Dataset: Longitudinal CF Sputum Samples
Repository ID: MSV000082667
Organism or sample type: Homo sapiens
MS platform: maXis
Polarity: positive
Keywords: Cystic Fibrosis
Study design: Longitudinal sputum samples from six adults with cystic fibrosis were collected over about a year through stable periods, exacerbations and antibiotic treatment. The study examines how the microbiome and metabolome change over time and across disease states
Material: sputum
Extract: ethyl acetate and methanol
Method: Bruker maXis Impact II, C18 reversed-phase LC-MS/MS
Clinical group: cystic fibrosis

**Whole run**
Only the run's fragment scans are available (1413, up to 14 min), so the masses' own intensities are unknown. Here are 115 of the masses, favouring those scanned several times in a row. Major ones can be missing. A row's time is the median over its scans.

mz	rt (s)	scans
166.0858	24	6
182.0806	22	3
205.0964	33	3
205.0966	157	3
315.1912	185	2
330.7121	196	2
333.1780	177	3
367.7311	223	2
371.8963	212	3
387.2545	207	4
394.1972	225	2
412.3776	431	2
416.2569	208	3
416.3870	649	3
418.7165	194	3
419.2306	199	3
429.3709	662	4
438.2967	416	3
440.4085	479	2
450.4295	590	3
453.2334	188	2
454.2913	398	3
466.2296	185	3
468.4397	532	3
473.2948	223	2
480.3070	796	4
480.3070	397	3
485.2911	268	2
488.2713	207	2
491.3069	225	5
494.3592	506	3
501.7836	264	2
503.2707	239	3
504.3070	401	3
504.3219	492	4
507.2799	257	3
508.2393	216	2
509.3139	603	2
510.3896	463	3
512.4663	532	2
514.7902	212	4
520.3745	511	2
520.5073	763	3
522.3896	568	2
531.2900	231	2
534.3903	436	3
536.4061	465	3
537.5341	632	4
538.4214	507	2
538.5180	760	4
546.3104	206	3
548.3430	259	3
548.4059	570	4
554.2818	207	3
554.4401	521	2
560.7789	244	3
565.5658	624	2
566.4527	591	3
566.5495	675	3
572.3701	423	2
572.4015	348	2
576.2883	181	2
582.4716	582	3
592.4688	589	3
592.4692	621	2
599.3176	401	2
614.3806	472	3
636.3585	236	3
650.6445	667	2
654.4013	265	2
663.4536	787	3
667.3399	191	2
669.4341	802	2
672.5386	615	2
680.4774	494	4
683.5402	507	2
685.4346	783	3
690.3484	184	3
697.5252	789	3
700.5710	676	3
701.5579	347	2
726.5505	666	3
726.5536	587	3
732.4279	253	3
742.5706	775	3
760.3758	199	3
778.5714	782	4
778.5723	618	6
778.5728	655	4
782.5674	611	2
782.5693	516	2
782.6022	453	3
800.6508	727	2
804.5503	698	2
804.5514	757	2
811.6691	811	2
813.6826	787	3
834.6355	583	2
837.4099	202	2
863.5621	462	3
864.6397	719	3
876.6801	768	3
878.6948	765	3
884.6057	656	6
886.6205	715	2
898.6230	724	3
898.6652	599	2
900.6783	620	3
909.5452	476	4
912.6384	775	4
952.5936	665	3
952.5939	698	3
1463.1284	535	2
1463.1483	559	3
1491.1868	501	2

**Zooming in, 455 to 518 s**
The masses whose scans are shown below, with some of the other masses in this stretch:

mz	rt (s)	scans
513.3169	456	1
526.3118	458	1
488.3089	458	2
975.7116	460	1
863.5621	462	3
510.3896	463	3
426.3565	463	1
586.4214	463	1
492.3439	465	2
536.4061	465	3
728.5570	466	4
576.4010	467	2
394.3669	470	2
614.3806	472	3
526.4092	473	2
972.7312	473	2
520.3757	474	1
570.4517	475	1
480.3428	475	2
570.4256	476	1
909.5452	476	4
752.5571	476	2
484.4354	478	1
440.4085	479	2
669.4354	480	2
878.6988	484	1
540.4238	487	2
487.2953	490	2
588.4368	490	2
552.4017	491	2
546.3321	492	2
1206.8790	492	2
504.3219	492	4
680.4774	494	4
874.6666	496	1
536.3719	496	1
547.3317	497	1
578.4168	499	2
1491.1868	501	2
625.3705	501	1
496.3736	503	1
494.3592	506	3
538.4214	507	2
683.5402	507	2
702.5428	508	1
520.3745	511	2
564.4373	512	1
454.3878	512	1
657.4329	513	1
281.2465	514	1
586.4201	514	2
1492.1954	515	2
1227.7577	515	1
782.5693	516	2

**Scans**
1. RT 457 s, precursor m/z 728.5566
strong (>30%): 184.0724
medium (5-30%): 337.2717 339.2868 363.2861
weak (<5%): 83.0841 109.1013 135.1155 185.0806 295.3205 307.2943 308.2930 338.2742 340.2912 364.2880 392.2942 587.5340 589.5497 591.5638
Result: Composition C41H79NO7P+; not identified further. (p = 1.00). Class: Glycerophospholipids.
Peak formulas, by exact mass: 337.2717 C21H37O3+ | 392.2942 C27H38NO+

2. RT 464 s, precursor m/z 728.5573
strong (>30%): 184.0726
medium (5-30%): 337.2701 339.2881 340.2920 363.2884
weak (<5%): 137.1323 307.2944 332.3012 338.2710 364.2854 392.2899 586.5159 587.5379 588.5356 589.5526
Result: Composition C41H79NO7P+; not identified further. (p = 1.00). Class: Glycerophospholipids.
Peak formulas, by exact mass: 339.2881 C21H39O3+ | 363.2884 C23H39O3+

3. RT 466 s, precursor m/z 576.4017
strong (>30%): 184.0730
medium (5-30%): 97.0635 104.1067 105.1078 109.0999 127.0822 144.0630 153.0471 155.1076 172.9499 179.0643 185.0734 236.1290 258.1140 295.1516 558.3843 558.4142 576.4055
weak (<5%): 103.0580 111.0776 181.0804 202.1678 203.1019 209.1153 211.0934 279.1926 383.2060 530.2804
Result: [M+H]+ of LPC 22:2, C30H58NO7P (rule-based lipid annotation). Double-bond position and branching are not determined.
Peak formulas, by exact mass: 104.1067 C5H14NO+ | 576.4055 C30H59NO7P+ precursor

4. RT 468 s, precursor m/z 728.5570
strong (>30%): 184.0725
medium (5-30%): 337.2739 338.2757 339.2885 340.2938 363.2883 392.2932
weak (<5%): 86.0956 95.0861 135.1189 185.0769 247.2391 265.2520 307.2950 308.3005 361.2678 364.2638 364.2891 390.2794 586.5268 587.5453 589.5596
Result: Composition C41H79NO7P+; not identified further. (p = 1.00). Class: Glycerophospholipids.
Peak formulas, by exact mass: 337.2739 C21H37O3+ | 339.2885 C21H39O3+ | 363.2883 C23H39O3+ | 392.2932 C27H38NO+

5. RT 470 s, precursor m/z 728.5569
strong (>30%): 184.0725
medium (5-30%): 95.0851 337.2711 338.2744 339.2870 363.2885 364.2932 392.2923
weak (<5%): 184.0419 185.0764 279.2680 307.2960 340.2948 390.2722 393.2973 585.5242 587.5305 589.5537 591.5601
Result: Composition C41H79NO7P+; not identified further. (p = 1.00). Class: Glycerophospholipids.
Peak formulas, by exact mass: 95.0851 C7H11+ | 363.2885 C23H39O3+

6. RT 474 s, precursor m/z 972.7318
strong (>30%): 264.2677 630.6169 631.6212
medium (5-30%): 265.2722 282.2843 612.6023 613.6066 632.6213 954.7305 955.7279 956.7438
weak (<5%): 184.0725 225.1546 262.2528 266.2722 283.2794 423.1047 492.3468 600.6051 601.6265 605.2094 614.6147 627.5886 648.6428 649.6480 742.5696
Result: Ion C54H102NO13+, likely [M+H]+ of C54H101NO13; structure open. (p = 0.97). Class: Sphingolipids.
Peak formulas, by exact mass: 264.2677 C18H34N+ | 600.6051 C41H78NO+ | 630.6169 C42H80NO2+ | 955.7279 C54H101NO12+•

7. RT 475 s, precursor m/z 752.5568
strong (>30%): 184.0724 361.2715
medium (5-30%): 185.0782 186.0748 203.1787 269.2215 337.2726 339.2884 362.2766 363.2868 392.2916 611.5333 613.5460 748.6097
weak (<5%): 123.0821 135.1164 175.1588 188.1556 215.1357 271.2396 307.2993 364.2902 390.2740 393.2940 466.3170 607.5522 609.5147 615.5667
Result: Composition C43H79NO7P+; not identified further. (p = 0.99). Class: Glycerophospholipids.
Peak formulas, by exact mass: 203.1787 C15H23+ | 337.2726 C21H37O3+ | 339.2884 C21H39O3+ | 361.2715 C23H37O3+ | 392.2916 C20H43NO4P+

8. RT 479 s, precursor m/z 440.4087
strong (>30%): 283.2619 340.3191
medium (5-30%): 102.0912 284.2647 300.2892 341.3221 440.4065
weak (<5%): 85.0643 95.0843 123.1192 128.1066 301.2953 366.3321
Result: Ion C27H54NO3+, likely [M+H]+ of C27H53NO3; structure open. (p = 0.97). Class: Fatty Acyls.
Possible structures for C27H53NO3 [M+H]+ (probability): CCCCCCCCCCCCCCCC(=O)OCCN1C(C)(C)CC(O)CC1(C)C (in silico) 21% | none of these 79%
Peak formulas, by exact mass: 102.0912 C5H12NO+ | 283.2619 C18H35O2+ (loss of C9H19NO) | 300.2892 C18H38NO2+ (loss of C9H16O) | 340.3191 C21H42NO2+ (loss of C6H12O) | 440.4065 C27H54NO3+ precursor

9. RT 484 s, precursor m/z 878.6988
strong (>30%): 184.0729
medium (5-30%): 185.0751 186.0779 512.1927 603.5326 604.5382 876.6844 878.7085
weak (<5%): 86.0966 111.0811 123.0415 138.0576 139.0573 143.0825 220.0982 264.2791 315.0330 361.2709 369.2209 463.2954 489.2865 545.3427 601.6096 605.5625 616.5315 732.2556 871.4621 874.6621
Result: ether phosphatidylcholine; PC O-44:5; C52H96NO7P; [M+H]+.
Peak formulas, by exact mass: 603.5326 C39H71O4+

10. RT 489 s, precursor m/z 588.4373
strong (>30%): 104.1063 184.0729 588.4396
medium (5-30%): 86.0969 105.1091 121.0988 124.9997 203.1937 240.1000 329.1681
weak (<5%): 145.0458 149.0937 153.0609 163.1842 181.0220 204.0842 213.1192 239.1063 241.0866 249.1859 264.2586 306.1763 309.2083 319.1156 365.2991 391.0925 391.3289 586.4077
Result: Composition C32H63NO6P+; not identified further. (p = 0.98).
Peak formulas, by exact mass: 86.0969 C5H12N+ | 104.1063 C5H14NO+ | 124.9997 C2H6O4P+ | 588.4396 C32H63NO6P+ precursor

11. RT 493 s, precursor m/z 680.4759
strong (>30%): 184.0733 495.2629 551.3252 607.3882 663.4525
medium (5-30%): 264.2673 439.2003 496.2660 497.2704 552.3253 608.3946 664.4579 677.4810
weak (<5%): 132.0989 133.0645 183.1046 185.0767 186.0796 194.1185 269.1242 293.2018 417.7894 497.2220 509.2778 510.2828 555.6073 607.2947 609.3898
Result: Composition C42H67NO4P+; not identified further. (p = 0.91).
Peak formulas, by exact mass: 264.2673 C18H34N+ | 495.2629 C30H40O4P+ (loss of C12H27N) | 551.3252 C34H48O4P+ (loss of C8H19N) | 607.3882 C38H56O4P+ (loss of C4H11N) | 663.4525 C42H64O4P+ (loss of NH3)

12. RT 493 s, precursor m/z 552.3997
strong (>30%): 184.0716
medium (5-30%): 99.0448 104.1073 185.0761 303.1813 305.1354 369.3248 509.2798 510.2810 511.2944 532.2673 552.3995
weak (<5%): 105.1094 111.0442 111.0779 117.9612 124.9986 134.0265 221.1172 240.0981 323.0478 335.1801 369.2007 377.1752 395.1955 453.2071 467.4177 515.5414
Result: lysophosphatidylcholine; LPC 20:0; C28H58NO7P; [M+H]+. The spectrum gives chain length, not branching or attachment site.
Peak formulas, by exact mass: 99.0448 C5H7O2+ | 104.1073 C5H14NO+ | 111.0442 C6H7O2+ | 221.1172 C13H17O3+ | 552.3995 C28H59NO7P+ precursor

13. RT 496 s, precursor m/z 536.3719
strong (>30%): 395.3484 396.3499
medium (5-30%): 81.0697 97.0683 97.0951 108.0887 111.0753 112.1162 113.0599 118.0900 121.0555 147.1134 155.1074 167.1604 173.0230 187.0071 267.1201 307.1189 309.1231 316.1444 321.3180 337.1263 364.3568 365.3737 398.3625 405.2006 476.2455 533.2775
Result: [M+H]+ of LPE 22:1, C27H54NO7P (rule-based lipid annotation). Double-bond position and branching are not determined.
Peak formulas, by exact mass: 81.0697 C6H9+ | 113.0599 C6H9O2+ | 364.3568 C24H46NO+ (loss of C3H9O6P) | 398.3625 C24H48NO3+ (loss of C3H7O4P)

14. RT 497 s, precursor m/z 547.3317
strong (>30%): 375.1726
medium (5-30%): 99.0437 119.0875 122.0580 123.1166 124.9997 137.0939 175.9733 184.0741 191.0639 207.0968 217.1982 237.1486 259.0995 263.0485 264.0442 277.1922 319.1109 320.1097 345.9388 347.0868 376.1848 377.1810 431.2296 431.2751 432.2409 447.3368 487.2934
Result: Small ions: 123.1166 C9H15+, 99.0437 C5H7O2+. No confident formula. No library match.

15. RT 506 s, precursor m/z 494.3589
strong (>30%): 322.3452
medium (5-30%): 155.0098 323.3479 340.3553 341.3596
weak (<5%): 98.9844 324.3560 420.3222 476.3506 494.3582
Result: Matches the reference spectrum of LPE O-20:1: C25H52NO6P, ion [M+H]+.
Peak formulas, by exact mass: 155.0098 C3H8O5P+ | 322.3452 C22H44N+ (loss of C3H9O6P) | 340.3553 C22H46NO+ (loss of C3H7O5P) | 420.3222 C22H47NO4P+ (loss of C3H6O2) | 476.3506 C25H51NO5P+ (loss of H2O) | 494.3582 C25H53NO6P+ precursor

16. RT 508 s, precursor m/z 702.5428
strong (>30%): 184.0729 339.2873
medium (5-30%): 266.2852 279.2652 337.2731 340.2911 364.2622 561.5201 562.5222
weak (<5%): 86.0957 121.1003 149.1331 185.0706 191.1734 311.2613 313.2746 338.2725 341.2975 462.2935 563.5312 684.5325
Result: Composition C39H77NO7P+; not identified further. (p = 1.00). Class: Glycerophospholipids.
Peak formulas, by exact mass: 337.2731 C21H37O3+ | 339.2873 C21H39O3+ | 364.2622 C25H34NO+

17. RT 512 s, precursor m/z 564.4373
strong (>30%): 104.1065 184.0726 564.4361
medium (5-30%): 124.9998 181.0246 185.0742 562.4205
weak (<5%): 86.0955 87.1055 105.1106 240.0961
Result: Tentatively the lipid LPC O-22:1 (C30H62NO6P, [M+H]+). (p = 0.94).
Peak formulas, by exact mass: 86.0955 C5H12N+ | 104.1065 C5H14NO+ | 124.9998 C2H6O4P+ | 564.4361 C30H63NO6P+ precursor

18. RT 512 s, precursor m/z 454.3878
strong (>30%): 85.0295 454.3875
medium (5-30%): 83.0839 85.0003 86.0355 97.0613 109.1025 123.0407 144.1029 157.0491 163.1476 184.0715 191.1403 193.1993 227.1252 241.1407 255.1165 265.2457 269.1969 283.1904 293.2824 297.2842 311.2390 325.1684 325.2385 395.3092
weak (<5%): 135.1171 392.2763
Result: Composition C27H52NO4+; not identified further.

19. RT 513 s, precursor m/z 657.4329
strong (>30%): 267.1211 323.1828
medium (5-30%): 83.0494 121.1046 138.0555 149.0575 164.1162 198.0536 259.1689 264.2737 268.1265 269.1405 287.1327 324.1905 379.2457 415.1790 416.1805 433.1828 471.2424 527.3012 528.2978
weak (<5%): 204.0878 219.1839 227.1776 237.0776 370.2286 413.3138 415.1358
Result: Tentative composition C39H61O8+. A better scan would help confirm this.

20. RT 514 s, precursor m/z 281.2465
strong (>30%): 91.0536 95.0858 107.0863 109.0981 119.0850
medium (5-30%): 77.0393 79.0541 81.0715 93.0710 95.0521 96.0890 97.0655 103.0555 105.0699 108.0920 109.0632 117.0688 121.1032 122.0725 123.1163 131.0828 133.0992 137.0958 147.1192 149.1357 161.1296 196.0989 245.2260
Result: Composition C18H33O2+; not identified further. A better scan would help confirm this. (p = 0.93).
Peak formulas, by exact mass: 77.0393 C6H5+ | 79.0541 C6H7+ | 91.0536 C7H7+ | 95.0858 C7H11+ (loss of C11H22O2) | 97.0655 C6H9O+ (loss of C12H24O) | 105.0699 C8H9+ | 117.0688 C9H9+ | 119.0850 C9H11+ | 123.1163 C9H15+ (loss of C9H18O2) | 137.0958 C9H13O+ (loss of C9H20O) | 245.2260 C18H29+ (loss of 2 H2O)

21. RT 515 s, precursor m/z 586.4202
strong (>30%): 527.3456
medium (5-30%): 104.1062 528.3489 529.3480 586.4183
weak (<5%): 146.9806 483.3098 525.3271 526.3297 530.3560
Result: Elutes with scan 17, and together they fit one molecule, C30H62NO6P, as [M+H]+ there and [M+Na]+ here. Probably LPC O-22:1, C30H62NO6P, as [M+Na]+. (p = 0.79).
Peak formulas, by exact mass: 104.1062 C5H14NO+ | 527.3456 C27H53NaO6P+ (loss of C3H9N) | 586.4183 C30H62NNaO6P+ precursor

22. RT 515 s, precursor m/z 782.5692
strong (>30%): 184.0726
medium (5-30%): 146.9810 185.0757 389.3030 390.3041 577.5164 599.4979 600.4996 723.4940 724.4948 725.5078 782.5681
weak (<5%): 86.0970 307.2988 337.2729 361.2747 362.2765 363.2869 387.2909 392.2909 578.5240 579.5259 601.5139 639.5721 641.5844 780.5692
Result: Composition C42H82NNaO8P+; not identified further. (p = 0.97). Class: Glycerophospholipids.
Peak formulas, by exact mass: 146.9810 C2H5NaO4P+ | 337.2729 C21H37O3+ | 599.4979 C37H68NaO4+ (loss of C5H14NO4P) | 723.4940 C39H73NaO8P+ (loss of C3H9N) | 725.5078 C39H75NaO8P+ (loss of C3H7N) | 782.5681 C42H82NNaO8P+ precursor

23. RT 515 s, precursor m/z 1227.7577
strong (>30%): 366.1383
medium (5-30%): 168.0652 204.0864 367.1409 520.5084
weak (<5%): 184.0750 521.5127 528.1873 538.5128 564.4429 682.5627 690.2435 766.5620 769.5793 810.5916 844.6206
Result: [M+H]+ of C60H110N2O23; a weak lead is CCCCCCCCCCCCCC=CC(O)C(COC1OC(CO)C(OC2OC(CO)C(OC3OC(CO)C(O)C(O)C3NC(C)=O)C(OC3OC(CO)C(O)C(O)C3O)C2O)C(O)C1O)NC(=O)CCCCCCCCCCCCCCC or something close to it. (p = 0.51).
Peak formulas, by exact mass: 168.0652 C8H10NO3+ | 204.0864 C8H14NO5+ | 366.1383 C14H24NO10+

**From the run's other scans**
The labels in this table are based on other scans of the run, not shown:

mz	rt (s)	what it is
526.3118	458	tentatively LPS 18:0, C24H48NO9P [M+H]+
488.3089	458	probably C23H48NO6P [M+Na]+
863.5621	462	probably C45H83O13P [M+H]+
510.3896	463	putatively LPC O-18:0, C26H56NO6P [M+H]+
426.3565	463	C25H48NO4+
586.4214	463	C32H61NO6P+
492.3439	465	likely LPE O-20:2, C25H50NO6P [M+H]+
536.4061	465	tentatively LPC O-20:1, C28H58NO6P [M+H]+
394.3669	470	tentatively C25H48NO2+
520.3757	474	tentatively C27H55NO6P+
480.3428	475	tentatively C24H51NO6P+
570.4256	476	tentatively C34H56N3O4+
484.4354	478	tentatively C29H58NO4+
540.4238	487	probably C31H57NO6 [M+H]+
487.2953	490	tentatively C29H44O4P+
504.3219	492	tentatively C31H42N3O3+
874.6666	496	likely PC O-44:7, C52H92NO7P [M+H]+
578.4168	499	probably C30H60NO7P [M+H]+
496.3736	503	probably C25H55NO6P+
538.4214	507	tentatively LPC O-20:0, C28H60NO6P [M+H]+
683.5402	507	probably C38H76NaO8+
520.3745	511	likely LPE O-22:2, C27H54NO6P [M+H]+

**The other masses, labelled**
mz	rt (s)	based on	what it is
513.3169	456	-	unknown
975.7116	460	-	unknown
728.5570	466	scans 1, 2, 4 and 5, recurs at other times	C41H79NO7P+ (perhaps background, or a peak's tail)
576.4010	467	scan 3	LPC 22:2, C30H58NO7P [M+H]+
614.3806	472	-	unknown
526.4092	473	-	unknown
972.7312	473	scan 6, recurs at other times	probably C54H101NO13 [M+H]+ (perhaps background, or a peak's tail)
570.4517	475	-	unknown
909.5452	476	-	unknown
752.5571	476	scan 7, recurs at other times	C43H79NO7P+ (perhaps background, or a peak's tail)
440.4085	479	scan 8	probably C27H53NO3 [M+H]+
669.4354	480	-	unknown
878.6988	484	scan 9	PC O-44:5, C52H96NO7P [M+H]+
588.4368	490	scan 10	C32H63NO6P+
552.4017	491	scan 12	LPC 20:0, C28H58NO7P [M+H]+
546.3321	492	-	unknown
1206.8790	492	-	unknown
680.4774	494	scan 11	C42H67NO4P+
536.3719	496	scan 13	LPE 22:1, C27H54NO7P [M+H]+
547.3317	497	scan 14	unknown
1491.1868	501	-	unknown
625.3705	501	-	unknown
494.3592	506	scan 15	putatively LPE O-20:1, C25H52NO6P [M+H]+
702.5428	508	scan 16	C39H77NO7P+
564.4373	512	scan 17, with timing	probably [M+H]+ of the molecule that gives 586.4201 (likely LPC O-22:1)
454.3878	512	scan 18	probably C27H52NO4+
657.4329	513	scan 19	tentatively C39H61O8+
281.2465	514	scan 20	probably C18H33O2+
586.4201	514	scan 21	likely LPC O-22:1, C30H62NO6P [M+Na]+
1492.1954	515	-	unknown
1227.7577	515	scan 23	tentatively CCCCCCCCCCCCCC=CC(O)C(COC1OC(CO)C(OC2OC(CO)C(OC3OC(CO)C(O)C(O)C3NC(C)=O)C(OC3OC(CO)C(O)C(O)C3O)C2O)C(O)C1O)NC(=O)CCCCCCCCCCCCCCC or an isomer, C60H110N2O23 [M+H]+
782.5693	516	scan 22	C42H82NNaO8P+

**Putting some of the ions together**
- At 514 s, 2 masses probably come from one molecule, likely LPC O-22:1 (C30H62NO6P): 586.4201 [M+Na]+ and 564.4373 [M+H]+.